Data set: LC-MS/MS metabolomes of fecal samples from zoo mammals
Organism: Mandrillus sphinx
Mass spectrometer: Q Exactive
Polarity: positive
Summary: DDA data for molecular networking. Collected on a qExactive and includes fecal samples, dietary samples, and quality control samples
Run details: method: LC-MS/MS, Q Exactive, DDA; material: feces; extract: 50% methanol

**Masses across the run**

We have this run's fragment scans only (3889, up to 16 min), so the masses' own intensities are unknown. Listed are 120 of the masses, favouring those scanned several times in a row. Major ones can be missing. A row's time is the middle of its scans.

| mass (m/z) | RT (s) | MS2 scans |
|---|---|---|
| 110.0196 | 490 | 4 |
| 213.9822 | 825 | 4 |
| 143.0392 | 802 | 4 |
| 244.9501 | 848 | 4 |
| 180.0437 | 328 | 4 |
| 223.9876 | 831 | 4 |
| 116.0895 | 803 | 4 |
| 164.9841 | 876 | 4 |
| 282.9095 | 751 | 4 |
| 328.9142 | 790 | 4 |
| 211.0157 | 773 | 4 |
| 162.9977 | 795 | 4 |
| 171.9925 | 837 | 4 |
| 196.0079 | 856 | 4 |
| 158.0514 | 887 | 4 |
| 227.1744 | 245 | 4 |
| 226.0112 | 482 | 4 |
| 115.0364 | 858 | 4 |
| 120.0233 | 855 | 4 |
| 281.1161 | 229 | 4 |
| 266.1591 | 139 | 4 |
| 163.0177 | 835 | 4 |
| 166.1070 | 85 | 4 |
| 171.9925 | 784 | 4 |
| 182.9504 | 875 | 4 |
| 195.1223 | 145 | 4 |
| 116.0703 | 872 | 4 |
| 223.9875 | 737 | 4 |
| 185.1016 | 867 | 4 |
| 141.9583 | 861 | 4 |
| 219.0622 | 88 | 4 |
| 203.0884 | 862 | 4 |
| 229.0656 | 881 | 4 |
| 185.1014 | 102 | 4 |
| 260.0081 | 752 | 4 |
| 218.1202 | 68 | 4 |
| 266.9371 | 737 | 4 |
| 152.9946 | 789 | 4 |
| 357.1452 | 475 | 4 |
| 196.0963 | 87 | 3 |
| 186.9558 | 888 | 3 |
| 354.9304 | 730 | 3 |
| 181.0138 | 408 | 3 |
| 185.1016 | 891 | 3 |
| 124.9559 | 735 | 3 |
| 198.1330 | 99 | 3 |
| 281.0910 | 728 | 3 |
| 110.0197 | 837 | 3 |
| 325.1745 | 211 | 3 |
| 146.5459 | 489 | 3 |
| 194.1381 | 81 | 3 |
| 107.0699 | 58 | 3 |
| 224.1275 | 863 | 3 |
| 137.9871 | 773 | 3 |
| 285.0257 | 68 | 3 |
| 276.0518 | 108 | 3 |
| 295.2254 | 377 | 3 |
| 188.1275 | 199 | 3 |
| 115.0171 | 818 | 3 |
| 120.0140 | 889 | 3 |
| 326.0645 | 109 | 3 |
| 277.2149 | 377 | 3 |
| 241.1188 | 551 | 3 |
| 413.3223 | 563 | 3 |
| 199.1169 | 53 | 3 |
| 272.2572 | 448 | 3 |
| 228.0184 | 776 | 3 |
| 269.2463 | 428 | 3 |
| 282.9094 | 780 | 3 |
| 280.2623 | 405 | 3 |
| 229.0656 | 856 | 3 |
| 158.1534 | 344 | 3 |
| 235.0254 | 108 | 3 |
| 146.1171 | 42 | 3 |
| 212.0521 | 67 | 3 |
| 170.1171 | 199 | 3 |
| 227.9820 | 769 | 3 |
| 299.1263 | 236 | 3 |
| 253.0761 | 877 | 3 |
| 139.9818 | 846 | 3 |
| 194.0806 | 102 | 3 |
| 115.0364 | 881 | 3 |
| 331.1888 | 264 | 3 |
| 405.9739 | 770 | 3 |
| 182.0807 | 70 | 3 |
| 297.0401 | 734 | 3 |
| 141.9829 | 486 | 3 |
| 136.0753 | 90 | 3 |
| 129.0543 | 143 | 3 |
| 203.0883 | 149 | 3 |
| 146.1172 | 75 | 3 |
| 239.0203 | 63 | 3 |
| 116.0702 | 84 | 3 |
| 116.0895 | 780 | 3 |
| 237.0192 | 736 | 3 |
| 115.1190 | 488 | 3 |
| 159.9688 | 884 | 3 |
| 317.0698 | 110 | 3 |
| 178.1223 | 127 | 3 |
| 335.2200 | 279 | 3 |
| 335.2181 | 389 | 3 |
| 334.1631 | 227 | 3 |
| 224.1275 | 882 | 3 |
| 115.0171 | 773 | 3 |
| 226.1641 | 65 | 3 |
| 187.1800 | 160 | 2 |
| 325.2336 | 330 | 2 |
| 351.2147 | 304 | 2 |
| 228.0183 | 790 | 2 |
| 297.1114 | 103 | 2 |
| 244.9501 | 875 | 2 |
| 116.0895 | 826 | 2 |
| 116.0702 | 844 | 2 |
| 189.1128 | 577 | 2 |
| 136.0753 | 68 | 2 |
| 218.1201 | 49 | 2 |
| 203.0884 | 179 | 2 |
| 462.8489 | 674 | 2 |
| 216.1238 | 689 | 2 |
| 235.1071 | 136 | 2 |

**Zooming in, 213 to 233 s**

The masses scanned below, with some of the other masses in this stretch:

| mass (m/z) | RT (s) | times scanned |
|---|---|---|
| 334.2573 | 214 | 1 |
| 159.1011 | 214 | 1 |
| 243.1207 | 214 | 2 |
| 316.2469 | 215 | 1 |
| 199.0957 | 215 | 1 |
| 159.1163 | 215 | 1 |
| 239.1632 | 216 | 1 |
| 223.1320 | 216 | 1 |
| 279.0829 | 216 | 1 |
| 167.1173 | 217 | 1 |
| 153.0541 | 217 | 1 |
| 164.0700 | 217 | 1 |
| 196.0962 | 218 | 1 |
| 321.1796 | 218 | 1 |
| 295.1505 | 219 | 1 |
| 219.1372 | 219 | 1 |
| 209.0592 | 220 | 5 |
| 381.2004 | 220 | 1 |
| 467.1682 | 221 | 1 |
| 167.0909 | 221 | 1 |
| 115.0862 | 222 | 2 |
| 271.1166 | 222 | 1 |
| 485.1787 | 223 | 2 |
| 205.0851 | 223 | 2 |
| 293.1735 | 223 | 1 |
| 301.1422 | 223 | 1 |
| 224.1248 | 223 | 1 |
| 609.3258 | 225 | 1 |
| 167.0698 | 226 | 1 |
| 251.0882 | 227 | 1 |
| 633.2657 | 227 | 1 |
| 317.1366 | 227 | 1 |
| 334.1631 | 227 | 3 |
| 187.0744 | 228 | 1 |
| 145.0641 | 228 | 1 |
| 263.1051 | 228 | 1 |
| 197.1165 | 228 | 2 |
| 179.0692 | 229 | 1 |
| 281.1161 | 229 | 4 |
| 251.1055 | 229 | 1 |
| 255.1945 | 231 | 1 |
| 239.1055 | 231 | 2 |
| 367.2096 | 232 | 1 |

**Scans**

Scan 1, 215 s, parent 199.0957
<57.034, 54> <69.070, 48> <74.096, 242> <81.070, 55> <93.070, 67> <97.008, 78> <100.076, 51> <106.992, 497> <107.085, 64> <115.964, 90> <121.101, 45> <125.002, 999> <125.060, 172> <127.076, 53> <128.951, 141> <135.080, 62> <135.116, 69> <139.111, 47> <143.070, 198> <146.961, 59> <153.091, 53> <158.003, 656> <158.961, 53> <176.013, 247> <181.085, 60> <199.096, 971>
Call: Best ion formula, uncertain: C10H15O4+. Another ion of the same compound would help confirm this. Much of the strong signal is not assigned to this ion.

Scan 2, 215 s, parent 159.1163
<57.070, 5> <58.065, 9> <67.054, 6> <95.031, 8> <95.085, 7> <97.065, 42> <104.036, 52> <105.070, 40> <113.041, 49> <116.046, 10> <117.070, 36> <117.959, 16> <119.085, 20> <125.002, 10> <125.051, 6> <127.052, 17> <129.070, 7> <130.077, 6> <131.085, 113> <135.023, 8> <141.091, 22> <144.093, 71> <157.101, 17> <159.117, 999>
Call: Ion formula C12H15+; adduct and structure open. Another ion of the same compound would help confirm this. Estimated probability 0.98.
Peak assignments:
159.117: C12H15+ (precursor)
144.093: C11H12+•
131.085: C10H11+ (loss of C2H4)
129.070: C10H9+ (loss of C2H6)
119.085: C9H11+ (loss of C3H4)
117.070: C9H9+ (loss of C3H6)
105.070: C8H9+ (loss of C4H6)
95.085: C7H11+ (loss of C5H4)
67.054: C5H7+ (loss of C7H8)
57.070: C4H9+

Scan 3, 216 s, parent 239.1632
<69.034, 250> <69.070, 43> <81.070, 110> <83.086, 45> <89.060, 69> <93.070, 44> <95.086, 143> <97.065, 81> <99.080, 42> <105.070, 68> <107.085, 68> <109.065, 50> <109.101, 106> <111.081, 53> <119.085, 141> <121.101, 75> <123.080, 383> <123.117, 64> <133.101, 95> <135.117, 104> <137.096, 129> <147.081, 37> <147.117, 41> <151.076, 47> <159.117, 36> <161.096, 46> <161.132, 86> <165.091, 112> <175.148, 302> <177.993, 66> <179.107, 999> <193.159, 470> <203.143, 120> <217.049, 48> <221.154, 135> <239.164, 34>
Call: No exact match. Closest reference: 5-hydroxyculmorin, CC1(C)C(O)CCC2(C)C3C(O)CC2(C)C(O)C31 ([M+H-H2O]+ 237.1849), shifted by +1.9793 (+O -CH2). Ion formula C14H23O3+. The link is tentative.
Peak assignments:
239.164: C14H23O3+ (precursor)
221.154: C14H21O2+ (loss of H2O)
203.143: C14H19O+ (loss of 2 H2O)
193.159: C13H21O+ (loss of CH2O2)
179.107: C11H15O2+ (loss of C3H8O)
175.148: C13H19+ (loss of CH2O2 + H2O)
165.091: C10H13O2+ (loss of C4H10O)
161.132: C12H17+ (loss of C2H6O3)
161.096: C11H13O+
159.117: C12H15+
151.076: C9H11O2+ (loss of C5H12O)
147.117: C11H15+ (loss of C3H8O3)
137.096: C9H13O+
135.117: C10H15+
133.101: C10H13+
123.117: C9H15+
123.080: C8H11O+
121.101: C9H13+
119.085: C9H11+
111.081: C7H11O+
109.101: C8H13+
109.065: C7H9O+
107.085: C8H11+
105.070: C8H9+
99.080: C6H11O+
97.065: C6H9O+
95.086: C7H11+
93.070: C7H9+
83.086: C6H11+
81.070: C6H9+
69.070: C5H9+
69.034: C4H5O+

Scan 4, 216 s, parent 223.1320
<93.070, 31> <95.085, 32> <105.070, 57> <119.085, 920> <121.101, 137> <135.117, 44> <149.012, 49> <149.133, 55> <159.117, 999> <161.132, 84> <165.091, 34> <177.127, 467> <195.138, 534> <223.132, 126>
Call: Ion formula C13H19O3+; adduct and structure open. Estimated probability 1.00.
Peak assignments:
223.132: C13H19O3+ (precursor)
195.138: C12H19O2+ (loss of CO)
177.127: C12H17O+ (loss of CH2O2)
161.132: C12H17+ (loss of CH2O3)
159.117: C12H15+ (loss of CH2O2 + H2O)
149.133: C11H17+ (loss of C2H2O3)
135.117: C10H15+ (loss of C3H4O3)
121.101: C9H13+
119.085: C9H11+
105.070: C8H9+

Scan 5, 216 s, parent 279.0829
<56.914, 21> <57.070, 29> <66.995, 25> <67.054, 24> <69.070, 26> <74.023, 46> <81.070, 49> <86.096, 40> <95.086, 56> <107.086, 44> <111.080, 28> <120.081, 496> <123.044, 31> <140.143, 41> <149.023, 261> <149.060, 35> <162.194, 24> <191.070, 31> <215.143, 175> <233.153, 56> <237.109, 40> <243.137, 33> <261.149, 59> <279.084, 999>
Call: Small ions: 123.044 C7H7O2+, 111.080 C7H11O+, 107.086 C8H11+, 95.086 C7H11+, 81.070 C6H9+, 74.023 C2H4NO2+, 69.070 C5H9+, 57.070 C4H9+.

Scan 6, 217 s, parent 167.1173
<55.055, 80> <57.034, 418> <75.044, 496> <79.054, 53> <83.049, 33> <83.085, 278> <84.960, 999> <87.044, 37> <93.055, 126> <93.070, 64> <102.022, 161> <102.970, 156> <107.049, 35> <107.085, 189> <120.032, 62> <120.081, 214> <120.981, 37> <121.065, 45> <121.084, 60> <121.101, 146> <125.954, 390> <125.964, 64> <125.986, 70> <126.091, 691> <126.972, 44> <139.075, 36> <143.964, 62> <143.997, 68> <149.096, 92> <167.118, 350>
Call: Ion formula C9H15N2O+; adduct and structure open. A better scan would help confirm this.

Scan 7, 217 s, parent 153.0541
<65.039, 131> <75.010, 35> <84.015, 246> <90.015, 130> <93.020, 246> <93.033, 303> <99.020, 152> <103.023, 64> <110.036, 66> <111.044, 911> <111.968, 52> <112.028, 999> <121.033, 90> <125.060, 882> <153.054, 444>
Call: Ion formula C8H9O3+; adduct and structure open. Estimated probability 0.99.
Peak assignments:
153.054: C8H9O3+ (precursor)
125.060: C7H9O2+ (loss of CO)
111.044: C6H7O2+ (loss of C2H2O)
93.033: C6H5O+ (loss of C2H4O2)
65.039: C5H5+ (loss of C3H4O3)

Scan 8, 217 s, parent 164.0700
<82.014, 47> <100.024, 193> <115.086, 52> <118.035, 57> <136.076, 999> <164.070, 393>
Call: Ion formula C9H10NO2+; adduct and structure open. Another ion of the same compound would help confirm this. Estimated probability 0.98.
Peak assignments:
164.070: C9H10NO2+ (precursor)
136.076: C8H10NO+ (loss of CO)

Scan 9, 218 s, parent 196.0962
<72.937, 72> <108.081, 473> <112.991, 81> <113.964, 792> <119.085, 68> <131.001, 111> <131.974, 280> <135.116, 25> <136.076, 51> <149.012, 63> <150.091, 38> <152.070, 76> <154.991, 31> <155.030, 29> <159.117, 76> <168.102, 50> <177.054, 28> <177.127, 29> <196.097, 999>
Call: Best ion formula, uncertain: C10H14NO3+. Another ion of the same compound would help confirm this.

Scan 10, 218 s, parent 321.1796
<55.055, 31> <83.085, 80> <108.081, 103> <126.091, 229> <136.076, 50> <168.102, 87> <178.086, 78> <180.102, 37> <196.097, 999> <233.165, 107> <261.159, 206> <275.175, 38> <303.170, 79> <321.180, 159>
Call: Best ion formula, uncertain: C17H25N2O4+. Estimated probability 0.81.
Peak assignments:
321.180: C17H25N2O4+ (precursor)
303.170: C17H23N2O3+ (loss of H2O)
261.159: C15H21N2O2+ (loss of C2H4O2)
233.165: C14H21N2O+ (loss of C3H4O3)
196.097: C10H14NO3+
178.086: C10H12NO2+
168.102: C9H14NO2+
136.076: C8H10NO+
126.091: C7H12NO+
108.081: C7H10N+
83.085: C6H11+

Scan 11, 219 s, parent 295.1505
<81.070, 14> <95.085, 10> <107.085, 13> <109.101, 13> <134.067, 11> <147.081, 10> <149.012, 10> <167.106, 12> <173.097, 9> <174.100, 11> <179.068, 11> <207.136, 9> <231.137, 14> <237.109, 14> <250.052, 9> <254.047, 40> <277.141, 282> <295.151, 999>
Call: Best ion formula, uncertain: C14H24NaO5+. Estimated probability 0.75.
Peak assignments:
295.151: C14H24NaO5+ (precursor)
277.141: C14H22NaO4+ (loss of H2O)
237.109: C11H18NaO4+ (loss of C3H6O)
167.106: C10H15O2+
109.101: C8H13+
107.085: C8H11+
81.070: C6H9+

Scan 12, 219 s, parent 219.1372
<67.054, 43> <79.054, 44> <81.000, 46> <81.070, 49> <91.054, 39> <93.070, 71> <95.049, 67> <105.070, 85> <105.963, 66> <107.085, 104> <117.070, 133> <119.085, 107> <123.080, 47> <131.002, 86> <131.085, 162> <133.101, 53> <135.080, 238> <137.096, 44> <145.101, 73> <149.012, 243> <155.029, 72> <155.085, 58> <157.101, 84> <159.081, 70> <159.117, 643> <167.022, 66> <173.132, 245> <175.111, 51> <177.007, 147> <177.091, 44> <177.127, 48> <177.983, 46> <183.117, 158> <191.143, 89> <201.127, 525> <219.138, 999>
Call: Ion formula C14H19O2+; adduct and structure open. Estimated probability 0.99.
Peak assignments:
219.138: C14H19O2+ (precursor)
201.127: C14H17O+ (loss of H2O)
191.143: C13H19O+ (loss of CO)
183.117: C14H15+ (loss of 2 H2O)
177.127: C12H17O+ (loss of C2H2O)
177.091: C11H13O2+ (loss of C3H6)
175.111: C12H15O+ (loss of C2H4O)
173.132: C13H17+ (loss of CH2O2)
159.117: C12H15+ (loss of C2H4O2)
159.081: C11H11O+ (loss of C3H8O)
157.101: C12H13+ (loss of C2H6O2)
155.085: C12H11+
145.101: C11H13+ (loss of C3H6O2)
137.096: C9H13O+ (loss of C5H6O)
135.080: C9H11O+ (loss of C5H8O)
133.101: C10H13+ (loss of C4H6O2)
131.085: C10H11+ (loss of C4H8O2)
123.080: C8H11O+ (loss of C6H8O)
119.085: C9H11+
117.070: C9H9+
107.085: C8H11+
105.070: C8H9+
95.049: C6H7O+
93.070: C7H9+
91.054: C7H7+
81.070: C6H9+
79.054: C6H7+
67.054: C5H7+

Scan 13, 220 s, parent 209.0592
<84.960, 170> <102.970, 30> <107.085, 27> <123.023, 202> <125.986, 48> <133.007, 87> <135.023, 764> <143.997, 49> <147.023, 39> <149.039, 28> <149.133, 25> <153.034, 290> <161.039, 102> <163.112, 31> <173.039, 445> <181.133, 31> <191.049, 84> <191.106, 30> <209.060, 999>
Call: The ion is best explained as C14H9O2+.

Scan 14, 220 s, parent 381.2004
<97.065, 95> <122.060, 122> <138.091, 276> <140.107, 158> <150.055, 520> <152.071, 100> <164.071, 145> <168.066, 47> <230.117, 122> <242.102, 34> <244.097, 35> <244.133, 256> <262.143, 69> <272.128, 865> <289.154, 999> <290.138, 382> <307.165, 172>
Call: C19H29N2O6+; most likely C19H28N2O6 as [M+H]+. No structure assigned. Estimated probability 0.71.
Peak assignments:
307.165: C16H23N2O4+ (loss of C3H6O2)
290.138: C16H20NO4+ (loss of C3H9NO2)
289.154: C16H21N2O3+ (loss of C3H8O3)
272.128: C16H18NO3+
262.143: C15H20NO3+
244.133: C15H18NO2+
230.117: C14H16NO2+
168.066: C8H10NO3+
164.071: C9H10NO2+
152.071: C8H10NO2+
150.055: C8H8NO2+
140.107: C8H14NO+
138.091: C8H12NO+
122.060: C7H8NO+
97.065: C6H9O+

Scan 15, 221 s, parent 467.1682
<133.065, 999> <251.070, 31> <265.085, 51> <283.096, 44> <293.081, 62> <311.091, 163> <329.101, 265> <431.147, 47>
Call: Candidate ion formulas, none certain: C26H27O8+ 0.90. If C26H27O8+: assigned product ions: 431.147 C26H23O6+, 329.101 C18H17O6+, 311.091 C18H15O5+, 293.081 C18H13O4+, 283.096 C17H15O4+, 265.085 C17H13O3+, 133.065 C9H9O+.

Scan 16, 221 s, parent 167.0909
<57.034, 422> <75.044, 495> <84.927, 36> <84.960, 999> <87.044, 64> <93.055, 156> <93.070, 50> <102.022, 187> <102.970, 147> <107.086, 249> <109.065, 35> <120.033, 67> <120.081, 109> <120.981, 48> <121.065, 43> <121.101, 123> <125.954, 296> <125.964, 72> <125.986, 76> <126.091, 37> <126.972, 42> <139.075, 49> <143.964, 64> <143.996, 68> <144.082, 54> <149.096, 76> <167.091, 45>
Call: Small ions: 107.086 C8H11+, 93.055 C3H9O3+, 75.044 C3H7O2+.

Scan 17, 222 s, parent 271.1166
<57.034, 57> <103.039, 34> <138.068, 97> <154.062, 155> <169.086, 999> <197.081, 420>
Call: [M+H]+ of C13H18O6; best candidate, uncertain: [2-(3,4,5-trimethoxyphenyl)-1,3-dioxolan-4-yl]methanol, COc1cc(C2OCC(CO)O2)cc(OC)c1OC. Estimated probability 0.56.
Possible structures for C13H18O6 [M+H]+ (probability):
[2-(3,4,5-trimethoxyphenyl)-1,3-dioxolan-4-yl]methanol, COc1cc(C2OCC(CO)O2)cc(OC)c1OC (0.56)
not listed (0.44)
Peak assignments:
197.081: C10H13O4+ (loss of C3H6O2)
169.086: C9H13O3+
154.062: C8H10O3+•
57.034: C3H5O+

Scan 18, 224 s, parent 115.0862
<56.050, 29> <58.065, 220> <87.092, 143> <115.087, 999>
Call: [M+H]+ of C5H10N2O; best candidate, uncertain: 1,3-Dimethyl-2-imidazolidinone, CN1CCN(C)C1=O. Estimated probability 0.68.
Possible structures for C5H10N2O [M+H]+ (probability):
1,3-Dimethyl-2-imidazolidinone, CN1CCN(C)C1=O (0.68)
1-methylpiperazin-2-one, CN1CCNCC1=O (0.07)
not listed (0.25)
Peak assignments:
115.087: C5H11N2O+ (precursor)
87.092: C4H11N2+ (loss of CO)
58.065: C3H8N+ (loss of C2H3NO)
56.050: C3H6N+ (loss of C2H5NO)

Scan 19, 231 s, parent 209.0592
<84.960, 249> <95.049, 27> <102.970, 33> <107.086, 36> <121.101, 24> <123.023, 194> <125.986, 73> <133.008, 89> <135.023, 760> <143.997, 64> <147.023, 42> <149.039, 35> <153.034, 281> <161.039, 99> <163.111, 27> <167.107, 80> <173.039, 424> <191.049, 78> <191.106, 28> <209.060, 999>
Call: The ion is best explained as C14H9O2+.

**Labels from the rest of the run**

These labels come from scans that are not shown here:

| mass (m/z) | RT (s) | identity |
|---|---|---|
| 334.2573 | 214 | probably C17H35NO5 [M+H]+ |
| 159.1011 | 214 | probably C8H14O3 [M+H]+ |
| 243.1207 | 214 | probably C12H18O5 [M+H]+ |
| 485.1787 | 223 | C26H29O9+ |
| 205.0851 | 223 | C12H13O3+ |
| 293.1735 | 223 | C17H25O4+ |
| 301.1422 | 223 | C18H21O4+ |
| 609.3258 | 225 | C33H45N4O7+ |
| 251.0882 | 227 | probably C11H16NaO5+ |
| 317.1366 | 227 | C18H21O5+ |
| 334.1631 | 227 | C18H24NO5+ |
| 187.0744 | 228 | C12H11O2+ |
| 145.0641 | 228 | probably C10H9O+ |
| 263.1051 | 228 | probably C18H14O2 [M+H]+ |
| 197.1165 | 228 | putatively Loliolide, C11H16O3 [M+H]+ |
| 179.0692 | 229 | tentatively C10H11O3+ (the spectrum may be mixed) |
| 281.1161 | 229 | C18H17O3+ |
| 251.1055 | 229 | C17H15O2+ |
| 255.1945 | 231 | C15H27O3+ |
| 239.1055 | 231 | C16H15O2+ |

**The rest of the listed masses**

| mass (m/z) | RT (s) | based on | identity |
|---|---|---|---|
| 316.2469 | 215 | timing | probably [M+H-H2O]+ of the molecule that gives 334.2573 (C17H35NO5) |
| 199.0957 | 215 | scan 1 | tentatively C10H15O4+ (the spectrum may be mixed) |
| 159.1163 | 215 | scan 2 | probably C12H15+ |
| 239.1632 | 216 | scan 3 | C14H23O3+ |
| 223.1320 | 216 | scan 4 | C13H19O3+ |
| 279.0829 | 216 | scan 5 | unassigned |
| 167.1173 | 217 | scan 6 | probably C9H15N2O+ |
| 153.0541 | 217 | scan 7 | C8H9O3+ |
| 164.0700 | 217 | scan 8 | probably C9H10NO2+ |
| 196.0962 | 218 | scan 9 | tentatively C10H14NO3+ |
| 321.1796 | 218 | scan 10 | tentatively C17H25N2O4+ |
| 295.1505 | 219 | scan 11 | tentatively C14H24NaO5+ |
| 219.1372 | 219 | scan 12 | C14H19O2+ |
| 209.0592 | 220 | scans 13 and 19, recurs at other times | C14H9O2+ (perhaps background, or a peak's tail) |
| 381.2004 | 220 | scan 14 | probably C19H28N2O6 [M+H]+ |
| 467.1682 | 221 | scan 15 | unassigned |
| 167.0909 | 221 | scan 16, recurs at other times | unassigned (perhaps background, or a peak's tail) |
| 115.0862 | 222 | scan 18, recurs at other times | tentatively 1,3-Dimethyl-2-imidazolidinone, C5H10N2O [M+H]+ (perhaps background, or a peak's tail) |
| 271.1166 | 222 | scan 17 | tentatively [2-(3,4,5-trimethoxyphenyl)-1,3-dioxolan-4-yl]methanol, C13H18O6 [M+H]+ |
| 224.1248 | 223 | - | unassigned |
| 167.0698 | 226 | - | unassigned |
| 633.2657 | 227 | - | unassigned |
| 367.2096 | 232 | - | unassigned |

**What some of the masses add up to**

- At 214 s, 2 masses probably come from one molecule, C17H35NO5: 334.2573 [M+H]+ and 316.2469 [M+H-H2O]+.